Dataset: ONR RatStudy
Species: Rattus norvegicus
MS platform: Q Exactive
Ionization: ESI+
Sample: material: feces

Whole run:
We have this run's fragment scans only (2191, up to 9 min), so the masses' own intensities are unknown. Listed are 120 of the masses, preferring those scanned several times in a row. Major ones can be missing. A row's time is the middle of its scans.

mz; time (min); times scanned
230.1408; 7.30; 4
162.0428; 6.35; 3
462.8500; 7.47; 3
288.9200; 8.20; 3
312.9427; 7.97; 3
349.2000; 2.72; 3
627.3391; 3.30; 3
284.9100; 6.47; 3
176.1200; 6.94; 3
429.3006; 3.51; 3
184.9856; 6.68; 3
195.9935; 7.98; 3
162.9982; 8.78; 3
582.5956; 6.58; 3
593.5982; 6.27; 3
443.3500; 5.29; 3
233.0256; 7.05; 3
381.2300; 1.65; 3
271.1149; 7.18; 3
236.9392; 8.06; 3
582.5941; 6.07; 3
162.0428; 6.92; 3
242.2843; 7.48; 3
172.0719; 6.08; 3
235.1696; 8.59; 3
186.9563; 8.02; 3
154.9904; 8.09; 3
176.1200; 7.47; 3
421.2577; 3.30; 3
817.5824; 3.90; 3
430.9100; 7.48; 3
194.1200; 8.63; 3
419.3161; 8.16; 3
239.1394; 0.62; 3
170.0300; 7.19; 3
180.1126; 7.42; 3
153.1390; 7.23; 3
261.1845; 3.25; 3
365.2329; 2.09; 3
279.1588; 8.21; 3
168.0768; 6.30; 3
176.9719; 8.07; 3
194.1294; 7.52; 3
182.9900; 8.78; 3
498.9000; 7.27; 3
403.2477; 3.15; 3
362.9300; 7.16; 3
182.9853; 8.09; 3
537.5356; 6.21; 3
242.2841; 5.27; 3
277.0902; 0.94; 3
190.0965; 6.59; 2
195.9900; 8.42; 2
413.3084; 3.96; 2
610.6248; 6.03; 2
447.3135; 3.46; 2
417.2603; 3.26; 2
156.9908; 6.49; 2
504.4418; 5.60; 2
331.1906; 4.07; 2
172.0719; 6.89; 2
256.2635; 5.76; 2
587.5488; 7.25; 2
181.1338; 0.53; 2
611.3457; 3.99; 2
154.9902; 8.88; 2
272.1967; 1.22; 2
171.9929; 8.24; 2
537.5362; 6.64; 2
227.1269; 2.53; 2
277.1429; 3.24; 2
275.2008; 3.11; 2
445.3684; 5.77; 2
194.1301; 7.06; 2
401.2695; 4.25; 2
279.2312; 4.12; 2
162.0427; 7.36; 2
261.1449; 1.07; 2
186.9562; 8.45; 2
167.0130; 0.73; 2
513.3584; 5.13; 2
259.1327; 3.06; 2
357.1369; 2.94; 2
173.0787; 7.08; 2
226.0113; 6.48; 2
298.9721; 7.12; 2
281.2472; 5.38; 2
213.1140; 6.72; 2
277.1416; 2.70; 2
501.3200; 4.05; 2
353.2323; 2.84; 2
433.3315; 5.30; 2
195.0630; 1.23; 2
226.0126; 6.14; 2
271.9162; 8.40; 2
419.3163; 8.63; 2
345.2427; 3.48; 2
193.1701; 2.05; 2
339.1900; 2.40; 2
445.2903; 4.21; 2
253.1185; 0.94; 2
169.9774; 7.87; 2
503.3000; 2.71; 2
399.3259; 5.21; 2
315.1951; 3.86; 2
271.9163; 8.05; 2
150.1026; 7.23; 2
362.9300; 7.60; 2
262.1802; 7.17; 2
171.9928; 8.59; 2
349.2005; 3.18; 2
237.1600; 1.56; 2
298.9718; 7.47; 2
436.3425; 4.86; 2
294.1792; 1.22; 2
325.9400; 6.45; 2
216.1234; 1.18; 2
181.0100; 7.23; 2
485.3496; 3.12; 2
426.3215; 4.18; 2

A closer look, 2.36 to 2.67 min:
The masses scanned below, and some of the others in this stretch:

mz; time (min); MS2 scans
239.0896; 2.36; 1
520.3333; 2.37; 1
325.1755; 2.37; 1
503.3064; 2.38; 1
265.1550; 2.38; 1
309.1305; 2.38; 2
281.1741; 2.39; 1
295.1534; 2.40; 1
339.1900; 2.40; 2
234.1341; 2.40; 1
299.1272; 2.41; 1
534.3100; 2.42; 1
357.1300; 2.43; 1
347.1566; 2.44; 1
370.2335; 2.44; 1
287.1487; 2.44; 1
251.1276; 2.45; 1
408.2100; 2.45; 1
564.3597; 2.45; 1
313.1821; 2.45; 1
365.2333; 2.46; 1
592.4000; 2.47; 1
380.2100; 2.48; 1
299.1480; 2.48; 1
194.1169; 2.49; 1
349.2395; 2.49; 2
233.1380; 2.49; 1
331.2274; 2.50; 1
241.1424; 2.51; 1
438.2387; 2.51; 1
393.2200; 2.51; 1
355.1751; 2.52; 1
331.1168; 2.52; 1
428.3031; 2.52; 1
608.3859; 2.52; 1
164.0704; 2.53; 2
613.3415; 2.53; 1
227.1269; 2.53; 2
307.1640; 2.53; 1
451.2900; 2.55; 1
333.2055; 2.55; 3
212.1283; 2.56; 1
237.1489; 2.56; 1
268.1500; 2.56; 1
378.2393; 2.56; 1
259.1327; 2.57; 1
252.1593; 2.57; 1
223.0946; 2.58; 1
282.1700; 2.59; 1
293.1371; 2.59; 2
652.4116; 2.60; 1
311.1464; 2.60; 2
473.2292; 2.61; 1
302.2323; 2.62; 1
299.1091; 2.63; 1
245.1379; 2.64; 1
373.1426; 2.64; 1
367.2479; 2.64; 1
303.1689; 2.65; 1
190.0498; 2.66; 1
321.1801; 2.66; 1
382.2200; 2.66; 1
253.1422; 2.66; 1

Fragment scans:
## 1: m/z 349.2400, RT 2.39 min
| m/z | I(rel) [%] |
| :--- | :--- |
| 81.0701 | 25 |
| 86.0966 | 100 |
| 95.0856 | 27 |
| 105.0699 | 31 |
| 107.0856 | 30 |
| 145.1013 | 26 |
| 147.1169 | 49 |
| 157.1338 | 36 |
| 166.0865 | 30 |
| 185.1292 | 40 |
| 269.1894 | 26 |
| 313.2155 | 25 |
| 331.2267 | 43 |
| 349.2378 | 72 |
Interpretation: Small ions: 147.1169 C11H15+, 145.1013 C11H13+, 107.0856 C8H11+, 105.0699 C8H9+, 95.0856 C7H11+, 86.0966 C5H12N+, 81.0701 C6H9+. Possible markers: 86.0966 (leucine or isoleucine immonium).

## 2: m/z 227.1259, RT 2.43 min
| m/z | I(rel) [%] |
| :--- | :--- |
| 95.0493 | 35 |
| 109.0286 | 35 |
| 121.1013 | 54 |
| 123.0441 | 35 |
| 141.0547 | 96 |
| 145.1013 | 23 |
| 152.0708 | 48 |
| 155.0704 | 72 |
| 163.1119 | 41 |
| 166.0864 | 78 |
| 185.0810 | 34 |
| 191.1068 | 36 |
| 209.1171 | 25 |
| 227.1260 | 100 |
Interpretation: No confident match or formula.

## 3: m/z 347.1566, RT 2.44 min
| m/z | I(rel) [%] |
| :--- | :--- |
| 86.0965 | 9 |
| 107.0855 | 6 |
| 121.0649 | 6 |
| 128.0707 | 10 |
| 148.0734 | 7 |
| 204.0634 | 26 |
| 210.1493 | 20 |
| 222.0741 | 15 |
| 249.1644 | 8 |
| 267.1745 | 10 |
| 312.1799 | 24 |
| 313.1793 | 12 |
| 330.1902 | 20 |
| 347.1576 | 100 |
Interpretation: Small ions: 107.0855 C8H11+, 86.0965 C5H12N+. Possible markers: 86.0965 (leucine or isoleucine immonium).

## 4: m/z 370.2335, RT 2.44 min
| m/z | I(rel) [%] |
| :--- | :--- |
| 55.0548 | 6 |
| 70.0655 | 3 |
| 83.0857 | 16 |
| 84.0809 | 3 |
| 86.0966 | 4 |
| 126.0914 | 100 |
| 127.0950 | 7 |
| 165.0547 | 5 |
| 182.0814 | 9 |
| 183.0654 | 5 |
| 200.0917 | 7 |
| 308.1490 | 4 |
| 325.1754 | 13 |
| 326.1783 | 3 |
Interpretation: Ranked ion formulas (unconfirmed): C18H32N3O5+, score 0.22. Mass differences fit C2H7N to 325.1754. Small ions: 83.0857 C6H11+, 55.0548 C4H7+.

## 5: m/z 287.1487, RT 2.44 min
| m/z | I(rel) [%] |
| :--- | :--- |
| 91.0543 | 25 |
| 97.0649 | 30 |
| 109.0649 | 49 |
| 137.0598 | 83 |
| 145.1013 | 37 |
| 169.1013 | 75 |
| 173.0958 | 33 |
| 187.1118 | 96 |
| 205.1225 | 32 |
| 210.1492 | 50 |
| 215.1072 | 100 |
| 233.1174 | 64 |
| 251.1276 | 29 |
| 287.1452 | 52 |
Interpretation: Ranked ion formulas (unconfirmed): C14H23O6+, score 0.71. Top candidate: [M+H]+ of C14H22O6. Under C14H23O6+: assigned product ions: 251.1276 C14H19O4+, 233.1174 C14H17O3+, 215.1072 C14H15O2+, 205.1225 C13H17O2+, 187.1118 C13H15O+, 173.0958 C12H13O+, 169.1013 C13H13+, 145.1013 C11H13+, 137.0598 C8H9O2+, 109.0649 C7H9O+, 97.0649 C6H9O+, 91.0543 C7H7+. Mass differences fit 2 H2O to 251.1276, 3 H2O to 233.1174.

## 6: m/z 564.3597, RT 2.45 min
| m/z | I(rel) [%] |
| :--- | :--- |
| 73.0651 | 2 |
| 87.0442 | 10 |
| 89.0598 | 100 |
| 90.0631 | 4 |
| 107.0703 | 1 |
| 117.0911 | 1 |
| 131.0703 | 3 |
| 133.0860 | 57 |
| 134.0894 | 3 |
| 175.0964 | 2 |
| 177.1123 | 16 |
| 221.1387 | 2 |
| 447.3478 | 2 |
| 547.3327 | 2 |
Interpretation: Putatively dodecaethylene glycol (C24H50O13, [M+NH4]+): OCCOCCOCCOCCOCCOCCOCCOCCOCCOCCOCCOCCO A positional isomer or stereoisomer could give the same spectrum. Class: Organic oxygen compounds > Organooxygen compounds.
Peaks: m/z 73.0651 C4H9O+; m/z 87.0442 C4H7O2+; m/z 89.0598 C4H9O2+ (*CCOCCO); m/z 117.0911 C6H13O2+; m/z 131.0703 C6H11O3+; m/z 133.0860 C6H13O3+ (*CCOCCOCCO); m/z 175.0964 C8H15O4+; m/z 177.1123 C8H17O4+ (*CCOCCOCCOCCO); m/z 221.1387 C10H21O5+ (*CCOCCOCCOCCOCCO); m/z 547.3327 C24H51O13+

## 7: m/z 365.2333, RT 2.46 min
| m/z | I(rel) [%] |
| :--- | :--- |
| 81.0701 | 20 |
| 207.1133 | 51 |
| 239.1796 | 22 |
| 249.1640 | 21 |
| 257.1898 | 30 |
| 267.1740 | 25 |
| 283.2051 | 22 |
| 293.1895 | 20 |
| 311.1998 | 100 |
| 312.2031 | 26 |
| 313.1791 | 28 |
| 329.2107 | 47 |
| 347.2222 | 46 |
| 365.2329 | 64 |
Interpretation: Mass differences fit H2O to 347.2222, 2 H2O to 329.2107. Small ions: 81.0701 C6H9+.

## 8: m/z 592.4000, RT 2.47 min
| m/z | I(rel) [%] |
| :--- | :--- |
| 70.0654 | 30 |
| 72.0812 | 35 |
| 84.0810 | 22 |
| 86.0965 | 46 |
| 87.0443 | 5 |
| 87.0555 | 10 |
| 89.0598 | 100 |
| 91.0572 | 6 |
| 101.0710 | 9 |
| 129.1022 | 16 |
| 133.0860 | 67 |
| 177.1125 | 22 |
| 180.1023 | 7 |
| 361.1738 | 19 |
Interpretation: Small ions: 101.0710 C4H9N2O+, 89.0598 C4H9O2+, 87.0555 C3H7N2O+, 87.0443 C4H7O2+, 86.0965 C5H12N+, 84.0810 C5H10N+, 72.0812 C4H10N+, 70.0654 C4H8N+. Possible markers: 89.0598 (polyethylene glycol unit), 86.0965 (leucine or isoleucine immonium), 84.0810 (lysine or pipecolate immonium).

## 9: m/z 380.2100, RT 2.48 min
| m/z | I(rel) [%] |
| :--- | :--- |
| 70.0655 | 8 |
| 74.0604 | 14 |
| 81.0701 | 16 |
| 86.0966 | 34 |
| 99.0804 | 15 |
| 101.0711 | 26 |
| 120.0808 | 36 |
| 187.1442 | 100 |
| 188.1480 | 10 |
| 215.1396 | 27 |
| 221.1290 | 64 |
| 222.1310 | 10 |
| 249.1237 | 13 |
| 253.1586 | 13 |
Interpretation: Small ions: 120.0808 C8H10N+, 101.0711 C4H9N2O+, 86.0966 C5H12N+, 81.0701 C6H9+, 74.0604 C3H8NO+, 70.0655 C4H8N+. Possible markers: 120.0808 (phenylalanine immonium), 86.0966 (leucine or isoleucine immonium).

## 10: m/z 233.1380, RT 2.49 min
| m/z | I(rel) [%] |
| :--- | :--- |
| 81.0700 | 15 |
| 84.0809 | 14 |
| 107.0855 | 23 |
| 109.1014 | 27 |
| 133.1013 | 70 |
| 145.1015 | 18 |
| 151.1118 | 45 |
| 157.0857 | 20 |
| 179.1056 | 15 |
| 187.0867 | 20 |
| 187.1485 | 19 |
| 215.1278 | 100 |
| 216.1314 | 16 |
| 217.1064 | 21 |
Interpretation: Ion C11H21O5+; neutral C11H20O5, RDBE 2; structure open.
Peaks: m/z 81.0700 C6H9+; m/z 107.0855 C8H11+; m/z 109.1014 C8H13+; m/z 133.1013 C10H13+; m/z 151.1118 C10H15O+; m/z 157.0857 C8H13O3+; m/z 179.1056 C11H15O2+; m/z 215.1278 C11H19O4+; m/z 217.1064 C10H17O5+

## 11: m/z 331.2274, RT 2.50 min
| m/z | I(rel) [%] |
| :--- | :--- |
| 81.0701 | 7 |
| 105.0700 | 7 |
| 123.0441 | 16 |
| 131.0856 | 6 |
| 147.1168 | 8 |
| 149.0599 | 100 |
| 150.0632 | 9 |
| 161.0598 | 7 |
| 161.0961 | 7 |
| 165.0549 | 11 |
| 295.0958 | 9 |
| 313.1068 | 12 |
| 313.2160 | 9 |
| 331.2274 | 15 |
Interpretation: Composition C21H31O3+; not identified further.
Peaks: m/z 81.0701 C6H9+; m/z 105.0700 C8H9+; m/z 123.0441 C7H7O2+; m/z 131.0856 C10H11+; m/z 147.1168 C11H15+; m/z 149.0599 C9H9O2+; m/z 161.0598 C10H9O2+; m/z 161.0961 C11H13O+; m/z 165.0549 C9H9O3+; m/z 313.2160 C21H29O2+; m/z 331.2274 precursor
Ranked candidates: Bezisterim, C#CC1(O)CCC2C3C(O)C=C4CC(O)CCC4(C)C3CCC21C as [M+H]+: 0.07; CC(=O)C1(O)CCC2C3CCC4CC(O)CCC4(C)C3C(=O)CC21C as [M+H-H2O]+: 0.06; Dehydroepiandrosterone acetate, CC(=O)OC1CCC2(C)C(=CCC3C4CCC(=O)C4(C)CCC32)C1 as [M+H]+: 0.03; none of these: 0.84

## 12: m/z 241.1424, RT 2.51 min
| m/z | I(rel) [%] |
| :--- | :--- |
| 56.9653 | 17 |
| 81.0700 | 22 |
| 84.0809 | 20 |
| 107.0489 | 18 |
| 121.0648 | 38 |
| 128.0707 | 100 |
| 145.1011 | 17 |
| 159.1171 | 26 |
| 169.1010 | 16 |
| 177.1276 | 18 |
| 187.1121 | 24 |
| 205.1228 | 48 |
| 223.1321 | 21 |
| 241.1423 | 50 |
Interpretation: Mass differences fit H2O to 223.1321. Small ions: 84.0809 C5H10N+, 81.0700 C6H9+. Possible markers: 84.0809 (lysine or pipecolate immonium).

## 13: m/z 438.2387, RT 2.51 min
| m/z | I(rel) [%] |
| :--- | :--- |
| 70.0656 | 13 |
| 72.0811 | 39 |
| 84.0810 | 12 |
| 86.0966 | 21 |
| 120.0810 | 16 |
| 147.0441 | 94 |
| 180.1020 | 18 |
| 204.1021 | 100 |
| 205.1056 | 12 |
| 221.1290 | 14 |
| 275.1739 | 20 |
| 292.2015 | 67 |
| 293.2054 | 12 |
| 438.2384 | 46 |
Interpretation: Tentative: Dicoumaroyl Spermidine (C25H31N3O4, [M+H]+), O=C(C=Cc1ccc(O)cc1)NCCCCNCCCNC(=O)C=Cc1ccc(O)cc1, or a close isomer. Compound class: Benzene and substituted derivatives.
Peaks: m/z 72.0811 C4H10N+; m/z 147.0441 C9H7O2+; m/z 204.1021 C12H14NO2+; m/z 221.1290 C12H17N2O2+; m/z 275.1739 C16H23N2O2+; m/z 292.2015 C16H26N3O2+; m/z 438.2384 precursor

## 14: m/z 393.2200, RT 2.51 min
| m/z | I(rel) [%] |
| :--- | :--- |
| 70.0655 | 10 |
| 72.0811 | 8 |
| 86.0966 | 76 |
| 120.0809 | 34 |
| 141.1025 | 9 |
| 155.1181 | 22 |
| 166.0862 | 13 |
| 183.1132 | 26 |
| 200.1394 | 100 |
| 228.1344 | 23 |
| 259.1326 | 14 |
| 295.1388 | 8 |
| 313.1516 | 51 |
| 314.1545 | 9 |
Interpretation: Small ions: 120.0809 C8H10N+, 86.0966 C5H12N+, 72.0811 C4H10N+, 70.0655 C4H8N+. Possible markers: 120.0809 (phenylalanine immonium), 86.0966 (leucine or isoleucine immonium).

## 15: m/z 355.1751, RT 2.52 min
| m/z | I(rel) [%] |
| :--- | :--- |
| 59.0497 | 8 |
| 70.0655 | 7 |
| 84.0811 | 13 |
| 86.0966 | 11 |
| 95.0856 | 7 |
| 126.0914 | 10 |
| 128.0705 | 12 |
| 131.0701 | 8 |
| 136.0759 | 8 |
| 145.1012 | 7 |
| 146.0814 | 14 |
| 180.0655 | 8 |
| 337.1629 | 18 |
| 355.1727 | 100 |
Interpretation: Small ions: 146.0814 C6H12NO3+, 145.1012 C11H13+, 95.0856 C7H11+, 86.0966 C5H12N+, 84.0811 C5H10N+, 70.0655 C4H8N+, 59.0497 C3H7O+. Possible markers: 86.0966 (leucine or isoleucine immonium), 84.0811 (lysine or pipecolate immonium), 70.0655 (proline immonium).

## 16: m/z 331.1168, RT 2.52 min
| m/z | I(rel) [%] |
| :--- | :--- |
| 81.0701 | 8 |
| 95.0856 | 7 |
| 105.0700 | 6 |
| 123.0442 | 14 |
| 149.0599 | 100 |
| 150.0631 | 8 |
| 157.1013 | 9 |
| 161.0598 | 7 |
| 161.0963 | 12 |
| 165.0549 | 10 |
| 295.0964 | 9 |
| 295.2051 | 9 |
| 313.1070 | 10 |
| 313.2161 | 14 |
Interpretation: Ion C18H19O6+, likely [M+H]+ of C18H18O6; structure open.
Peaks: m/z 81.0701 C6H9+; m/z 95.0856 C7H11+; m/z 105.0700 C8H9+; m/z 123.0442 C7H7O2+; m/z 149.0599 C9H9O2+; m/z 157.1013 C12H13+; m/z 161.0598 C10H9O2+; m/z 161.0963 C11H13O+; m/z 165.0549 C9H9O3+; m/z 295.0964 C18H15O4+; m/z 313.1070 C18H17O5+

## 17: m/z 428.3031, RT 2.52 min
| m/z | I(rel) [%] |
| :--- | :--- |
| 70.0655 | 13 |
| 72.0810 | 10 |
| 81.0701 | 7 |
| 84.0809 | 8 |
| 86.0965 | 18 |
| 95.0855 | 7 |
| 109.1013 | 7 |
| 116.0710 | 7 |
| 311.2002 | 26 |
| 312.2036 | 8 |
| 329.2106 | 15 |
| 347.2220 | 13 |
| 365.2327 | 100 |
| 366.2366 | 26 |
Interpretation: Best ion formula, uncertain: C23H42NO6+.
Peaks: m/z 81.0701 C6H9+; m/z 95.0855 C7H11+; m/z 109.1013 C8H13+; m/z 311.2002 C21H27O2+; m/z 329.2106 C21H29O3+; m/z 347.2220 C21H31O4+; m/z 365.2327 C21H33O5+

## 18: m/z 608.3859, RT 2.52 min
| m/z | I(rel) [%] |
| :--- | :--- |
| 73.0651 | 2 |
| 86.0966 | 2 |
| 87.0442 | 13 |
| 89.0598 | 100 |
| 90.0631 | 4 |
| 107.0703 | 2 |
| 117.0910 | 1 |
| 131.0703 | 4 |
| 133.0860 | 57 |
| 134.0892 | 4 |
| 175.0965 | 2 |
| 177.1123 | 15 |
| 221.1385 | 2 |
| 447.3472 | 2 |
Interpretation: Level 3: C26H54O14 | [M+NH4]+ | HO-PEG13-OH or isomer | OCCOCCOCCOCCOCCOCCOCCOCCOCCOCCOCCOCCOCCO.
Peaks: m/z 73.0651 C4H9O+; m/z 87.0442 C4H7O2+; m/z 89.0598 C4H9O2+; m/z 117.0910 C6H13O2+; m/z 133.0860 C6H13O3+; m/z 177.1123 C8H17O4+; m/z 221.1385 C10H21O5+

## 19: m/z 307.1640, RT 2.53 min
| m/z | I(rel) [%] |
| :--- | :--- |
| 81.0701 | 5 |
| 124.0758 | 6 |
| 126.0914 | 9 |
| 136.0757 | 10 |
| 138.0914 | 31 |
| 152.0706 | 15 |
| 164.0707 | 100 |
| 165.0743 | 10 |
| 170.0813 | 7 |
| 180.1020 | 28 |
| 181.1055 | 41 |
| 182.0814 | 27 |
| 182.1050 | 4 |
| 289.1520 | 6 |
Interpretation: Composition C16H23N2O4+; not identified further.
Peaks: m/z 81.0701 C6H9+; m/z 124.0758 C7H10NO+; m/z 126.0914 C7H12NO+; m/z 136.0757 C8H10NO+; m/z 138.0914 C8H12NO+; m/z 152.0706 C8H10NO2+; m/z 164.0707 C9H10NO2+; m/z 170.0813 C8H12NO3+; m/z 180.1020 C10H14NO2+; m/z 182.0814 C9H12NO3+

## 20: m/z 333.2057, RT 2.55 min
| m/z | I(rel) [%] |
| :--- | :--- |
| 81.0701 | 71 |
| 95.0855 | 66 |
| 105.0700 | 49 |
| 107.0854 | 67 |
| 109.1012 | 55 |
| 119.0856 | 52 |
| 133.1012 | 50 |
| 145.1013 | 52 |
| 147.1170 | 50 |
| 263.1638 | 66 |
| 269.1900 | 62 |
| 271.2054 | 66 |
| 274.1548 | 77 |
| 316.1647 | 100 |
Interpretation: Ion C20H29O4+, likely [M+H]+ of C20H28O4; structure open.
Peaks: m/z 81.0701 C6H9+; m/z 95.0855 C7H11+; m/z 105.0700 C8H9+; m/z 107.0854 C8H11+; m/z 109.1012 C8H13+; m/z 119.0856 C9H11+; m/z 133.1012 C10H13+; m/z 145.1013 C11H13+; m/z 147.1170 C11H15+; m/z 263.1638 C16H23O3+; m/z 269.1900 C19H25O+; m/z 271.2054 C19H27O+; m/z 274.1548 C17H22O3+•
Ranked candidates for C20H28O4 [M+H]+: CC(C)(O)c1ccc2c(c1)C(O)CC1C(C)(C(=O)O)CCCC21C: 0.09; CC(C)c1ccc2c(c1)C(OO)CC1C(C)(C(=O)O)CCCC21C: 0.04; none of these: 0.87

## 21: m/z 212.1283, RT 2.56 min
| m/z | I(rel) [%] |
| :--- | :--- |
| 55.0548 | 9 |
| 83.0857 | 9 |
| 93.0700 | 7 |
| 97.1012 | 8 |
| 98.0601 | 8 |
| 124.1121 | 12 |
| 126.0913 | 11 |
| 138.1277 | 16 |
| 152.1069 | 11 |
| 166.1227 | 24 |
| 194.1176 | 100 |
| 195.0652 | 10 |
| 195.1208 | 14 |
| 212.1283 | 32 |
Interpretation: Composition C11H18NO3+; not identified further.
Peaks: m/z 55.0548 C4H7+; m/z 83.0857 C6H11+; m/z 93.0700 C7H9+; m/z 97.1012 C7H13+; m/z 98.0601 C5H8NO+; m/z 124.1121 C8H14N+; m/z 126.0913 C7H12NO+; m/z 138.1277 C9H16N+; m/z 152.1069 C9H14NO+; m/z 166.1227 C10H16NO+; m/z 194.1176 C11H16NO2+; m/z 212.1283 precursor

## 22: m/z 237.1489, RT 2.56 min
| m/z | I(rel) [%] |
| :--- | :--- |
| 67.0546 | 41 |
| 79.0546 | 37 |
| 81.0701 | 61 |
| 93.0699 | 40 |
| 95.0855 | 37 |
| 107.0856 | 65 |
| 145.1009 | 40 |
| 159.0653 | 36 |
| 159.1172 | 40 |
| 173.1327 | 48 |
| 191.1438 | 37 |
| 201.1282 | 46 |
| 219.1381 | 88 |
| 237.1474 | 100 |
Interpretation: Mass differences fit H2O to 219.1381, 2 H2O to 201.1282, CH2O2 to 191.1438, CH2O2 + H2O to 173.1327. Small ions: 173.1327 C13H17+, 159.1172 C12H15+, 145.1009 C11H13+, 107.0856 C8H11+, 95.0855 C7H11+, 93.0699 C7H9+, 81.0701 C6H9+, 79.0546 C6H7+, 67.0546 C5H7+.

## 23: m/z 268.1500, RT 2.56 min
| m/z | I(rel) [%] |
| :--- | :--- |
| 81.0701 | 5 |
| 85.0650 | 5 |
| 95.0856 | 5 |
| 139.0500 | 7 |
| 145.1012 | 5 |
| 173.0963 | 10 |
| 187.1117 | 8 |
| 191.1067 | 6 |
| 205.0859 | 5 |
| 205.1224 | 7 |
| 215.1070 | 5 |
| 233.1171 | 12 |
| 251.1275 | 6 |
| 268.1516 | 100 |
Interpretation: Small ions: 81.0701 C6H9+.

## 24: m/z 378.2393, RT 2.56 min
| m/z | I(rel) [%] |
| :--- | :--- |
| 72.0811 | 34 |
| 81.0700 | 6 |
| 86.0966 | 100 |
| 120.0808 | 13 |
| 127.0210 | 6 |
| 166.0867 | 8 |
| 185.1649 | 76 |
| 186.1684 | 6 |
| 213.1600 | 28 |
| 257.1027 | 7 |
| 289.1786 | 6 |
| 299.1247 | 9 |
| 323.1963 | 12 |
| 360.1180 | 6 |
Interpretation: Ion C20H32N3O4+, likely [M+H]+ of C20H31N3O4; structure open. Likely class: Polypeptides.
Peaks: m/z 72.0811 C4H10N+; m/z 81.0700 C6H9+; m/z 86.0966 C5H12N+; m/z 120.0808 C8H10N+; m/z 166.0867 C9H12NO2+; m/z 185.1649 C10H21N2O+; m/z 213.1600 C11H21N2O2+; m/z 323.1963 C17H27N2O4+
Ranked candidates for C20H31N3O4 [M+H]+: Ile-Val-Phe, CCC(C)C(N)C(=O)NC(C(=O)NC(Cc1ccccc1)C(=O)O)C(C)C: 0.44; Leu-Val-Phe, CC(C)CC(N)C(=O)NC(C(=O)NC(Cc1ccccc1)C(=O)O)C(C)C: 0.04; Val-Ile-Phe, CCC(C)C(NC(=O)C(N)C(C)C)C(=O)NC(Cc1ccccc1)C(=O)O: 0.03; none of these: 0.49

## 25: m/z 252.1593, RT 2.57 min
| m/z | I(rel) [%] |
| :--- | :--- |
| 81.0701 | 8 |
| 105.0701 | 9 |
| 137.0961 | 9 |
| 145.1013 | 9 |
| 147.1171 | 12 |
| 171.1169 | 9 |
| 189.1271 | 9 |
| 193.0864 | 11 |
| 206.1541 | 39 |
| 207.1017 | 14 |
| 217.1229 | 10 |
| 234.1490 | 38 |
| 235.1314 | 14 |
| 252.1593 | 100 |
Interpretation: Composition C14H22NO3+; not identified further.
Peaks: m/z 81.0701 C6H9+; m/z 105.0701 C8H9+; m/z 137.0961 C9H13O+; m/z 145.1013 C11H13+; m/z 147.1171 C11H15+; m/z 171.1169 C13H15+; m/z 189.1271 C13H17O+; m/z 193.0864 C11H13O3+; m/z 206.1541 C13H20NO+; m/z 207.1017 C12H15O3+; m/z 217.1229 C14H17O2+; m/z 234.1490 C14H20NO2+; m/z 252.1593 precursor

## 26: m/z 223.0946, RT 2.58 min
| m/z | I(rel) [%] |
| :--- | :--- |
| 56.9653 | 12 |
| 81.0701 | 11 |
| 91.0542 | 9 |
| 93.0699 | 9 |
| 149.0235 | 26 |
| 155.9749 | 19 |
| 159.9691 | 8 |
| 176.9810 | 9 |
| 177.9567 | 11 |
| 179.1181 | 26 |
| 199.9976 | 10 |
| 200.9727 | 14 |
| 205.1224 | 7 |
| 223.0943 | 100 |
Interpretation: Best ion formula, uncertain: C10H16NaO4+. This scan alone may not settle the call.

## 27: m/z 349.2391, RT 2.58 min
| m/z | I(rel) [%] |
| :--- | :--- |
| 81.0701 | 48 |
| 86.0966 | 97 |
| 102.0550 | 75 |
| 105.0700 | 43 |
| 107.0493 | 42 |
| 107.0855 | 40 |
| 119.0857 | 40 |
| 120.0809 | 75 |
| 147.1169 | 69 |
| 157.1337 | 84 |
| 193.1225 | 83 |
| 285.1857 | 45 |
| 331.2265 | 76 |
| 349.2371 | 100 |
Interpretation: Small ions: 147.1169 C11H15+, 120.0809 C8H10N+, 119.0857 C9H11+, 107.0855 C8H11+, 105.0700 C8H9+, 102.0550 C4H8NO2+, 86.0966 C5H12N+, 81.0701 C6H9+. Possible markers: 120.0809 (phenylalanine immonium), 86.0966 (leucine or isoleucine immonium).

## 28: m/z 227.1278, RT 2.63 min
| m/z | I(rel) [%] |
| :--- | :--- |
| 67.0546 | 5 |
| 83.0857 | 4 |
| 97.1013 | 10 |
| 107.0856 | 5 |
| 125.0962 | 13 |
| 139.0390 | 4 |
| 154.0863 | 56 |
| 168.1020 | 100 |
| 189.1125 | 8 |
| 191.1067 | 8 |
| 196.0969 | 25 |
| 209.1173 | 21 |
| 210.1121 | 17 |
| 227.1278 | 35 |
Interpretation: Ion C12H19O4+, likely [M+H]+ of C12H18O4; structure open. Some main peaks are unassigned, so the spectrum may be mixed.

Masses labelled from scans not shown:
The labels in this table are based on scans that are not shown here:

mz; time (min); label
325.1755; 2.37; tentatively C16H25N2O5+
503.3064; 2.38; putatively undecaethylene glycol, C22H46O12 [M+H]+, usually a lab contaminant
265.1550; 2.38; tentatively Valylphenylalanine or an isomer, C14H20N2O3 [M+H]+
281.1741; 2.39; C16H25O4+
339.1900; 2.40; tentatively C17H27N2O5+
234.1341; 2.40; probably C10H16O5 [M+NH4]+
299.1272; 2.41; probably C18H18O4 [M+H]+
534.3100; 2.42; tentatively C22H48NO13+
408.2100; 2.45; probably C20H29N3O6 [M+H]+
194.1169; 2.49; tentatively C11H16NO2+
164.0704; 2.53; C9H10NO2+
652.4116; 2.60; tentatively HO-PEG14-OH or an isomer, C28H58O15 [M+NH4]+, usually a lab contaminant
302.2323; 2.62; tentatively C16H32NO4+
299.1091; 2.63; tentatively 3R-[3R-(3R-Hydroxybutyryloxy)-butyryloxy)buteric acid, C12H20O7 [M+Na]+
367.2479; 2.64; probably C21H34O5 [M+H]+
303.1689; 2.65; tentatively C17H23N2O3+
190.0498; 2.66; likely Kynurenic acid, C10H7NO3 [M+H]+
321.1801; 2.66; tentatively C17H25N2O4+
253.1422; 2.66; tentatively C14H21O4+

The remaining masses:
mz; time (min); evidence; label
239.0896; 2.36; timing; probably [M+Na]+ of the molecule that gives 234.1341 (C10H16O5)
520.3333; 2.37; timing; probably [M+NH4]+ of the molecule that gives 503.3064 (putatively undecaethylene glycol), usually a lab contaminant
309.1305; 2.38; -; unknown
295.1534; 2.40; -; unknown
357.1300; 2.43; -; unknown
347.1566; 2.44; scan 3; unknown
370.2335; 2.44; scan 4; unknown
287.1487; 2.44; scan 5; unknown
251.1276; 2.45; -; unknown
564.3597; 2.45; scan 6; putatively dodecaethylene glycol, C24H50O13 [M+NH4]+, usually a lab contaminant
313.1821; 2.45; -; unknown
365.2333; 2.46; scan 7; unknown
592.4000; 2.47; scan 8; unknown
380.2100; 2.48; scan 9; unknown
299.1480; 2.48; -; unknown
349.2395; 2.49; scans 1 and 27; unknown
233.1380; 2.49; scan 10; C11H21O5+
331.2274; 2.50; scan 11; C21H31O3+
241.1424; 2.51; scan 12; unknown
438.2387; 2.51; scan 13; tentatively Dicoumaroyl Spermidine or an isomer, C25H31N3O4 [M+H]+
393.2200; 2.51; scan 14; unknown
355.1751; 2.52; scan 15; unknown
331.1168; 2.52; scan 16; probably C18H18O6 [M+H]+
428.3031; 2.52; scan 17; tentatively C23H42NO6+
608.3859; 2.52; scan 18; tentatively HO-PEG13-OH or an isomer, C26H54O14 [M+NH4]+, usually a lab contaminant
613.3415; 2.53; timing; probably [M+Na]+ of the molecule that gives 608.3859 (tentatively HO-PEG13-OH or an isomer), usually a lab contaminant
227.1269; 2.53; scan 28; probably C12H18O4 [M+H]+ (the spectrum may be mixed)
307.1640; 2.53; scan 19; C16H23N2O4+
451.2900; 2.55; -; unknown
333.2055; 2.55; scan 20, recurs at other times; probably C20H28O4 [M+H]+ (perhaps background, or a peak's tail)
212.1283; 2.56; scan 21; C11H18NO3+
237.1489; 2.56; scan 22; unknown
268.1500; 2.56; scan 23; unknown
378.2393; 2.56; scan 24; probably C20H31N3O4 [M+H]+
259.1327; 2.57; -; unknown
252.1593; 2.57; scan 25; C14H22NO3+
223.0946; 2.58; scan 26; tentatively C10H16NaO4+
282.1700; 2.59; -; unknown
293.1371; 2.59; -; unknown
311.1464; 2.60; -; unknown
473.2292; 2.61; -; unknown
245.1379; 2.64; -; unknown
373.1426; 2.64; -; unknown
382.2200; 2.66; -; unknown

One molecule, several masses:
- At 2.38 min, 2 masses probably come from one molecule, putatively undecaethylene glycol (C22H46O12), usually a lab contaminant: 503.3064 [M+H]+ and 520.3333 [M+NH4]+.
- At 2.40 min, 2 masses probably come from one molecule, C10H16O5: 234.1341 [M+NH4]+ and 239.0896 [M+Na]+.
- At 2.52 min, 2 masses probably come from one molecule, tentatively HO-PEG13-OH or an isomer (C26H54O14), usually a lab contaminant: 608.3859 [M+NH4]+ and 613.3415 [M+Na]+.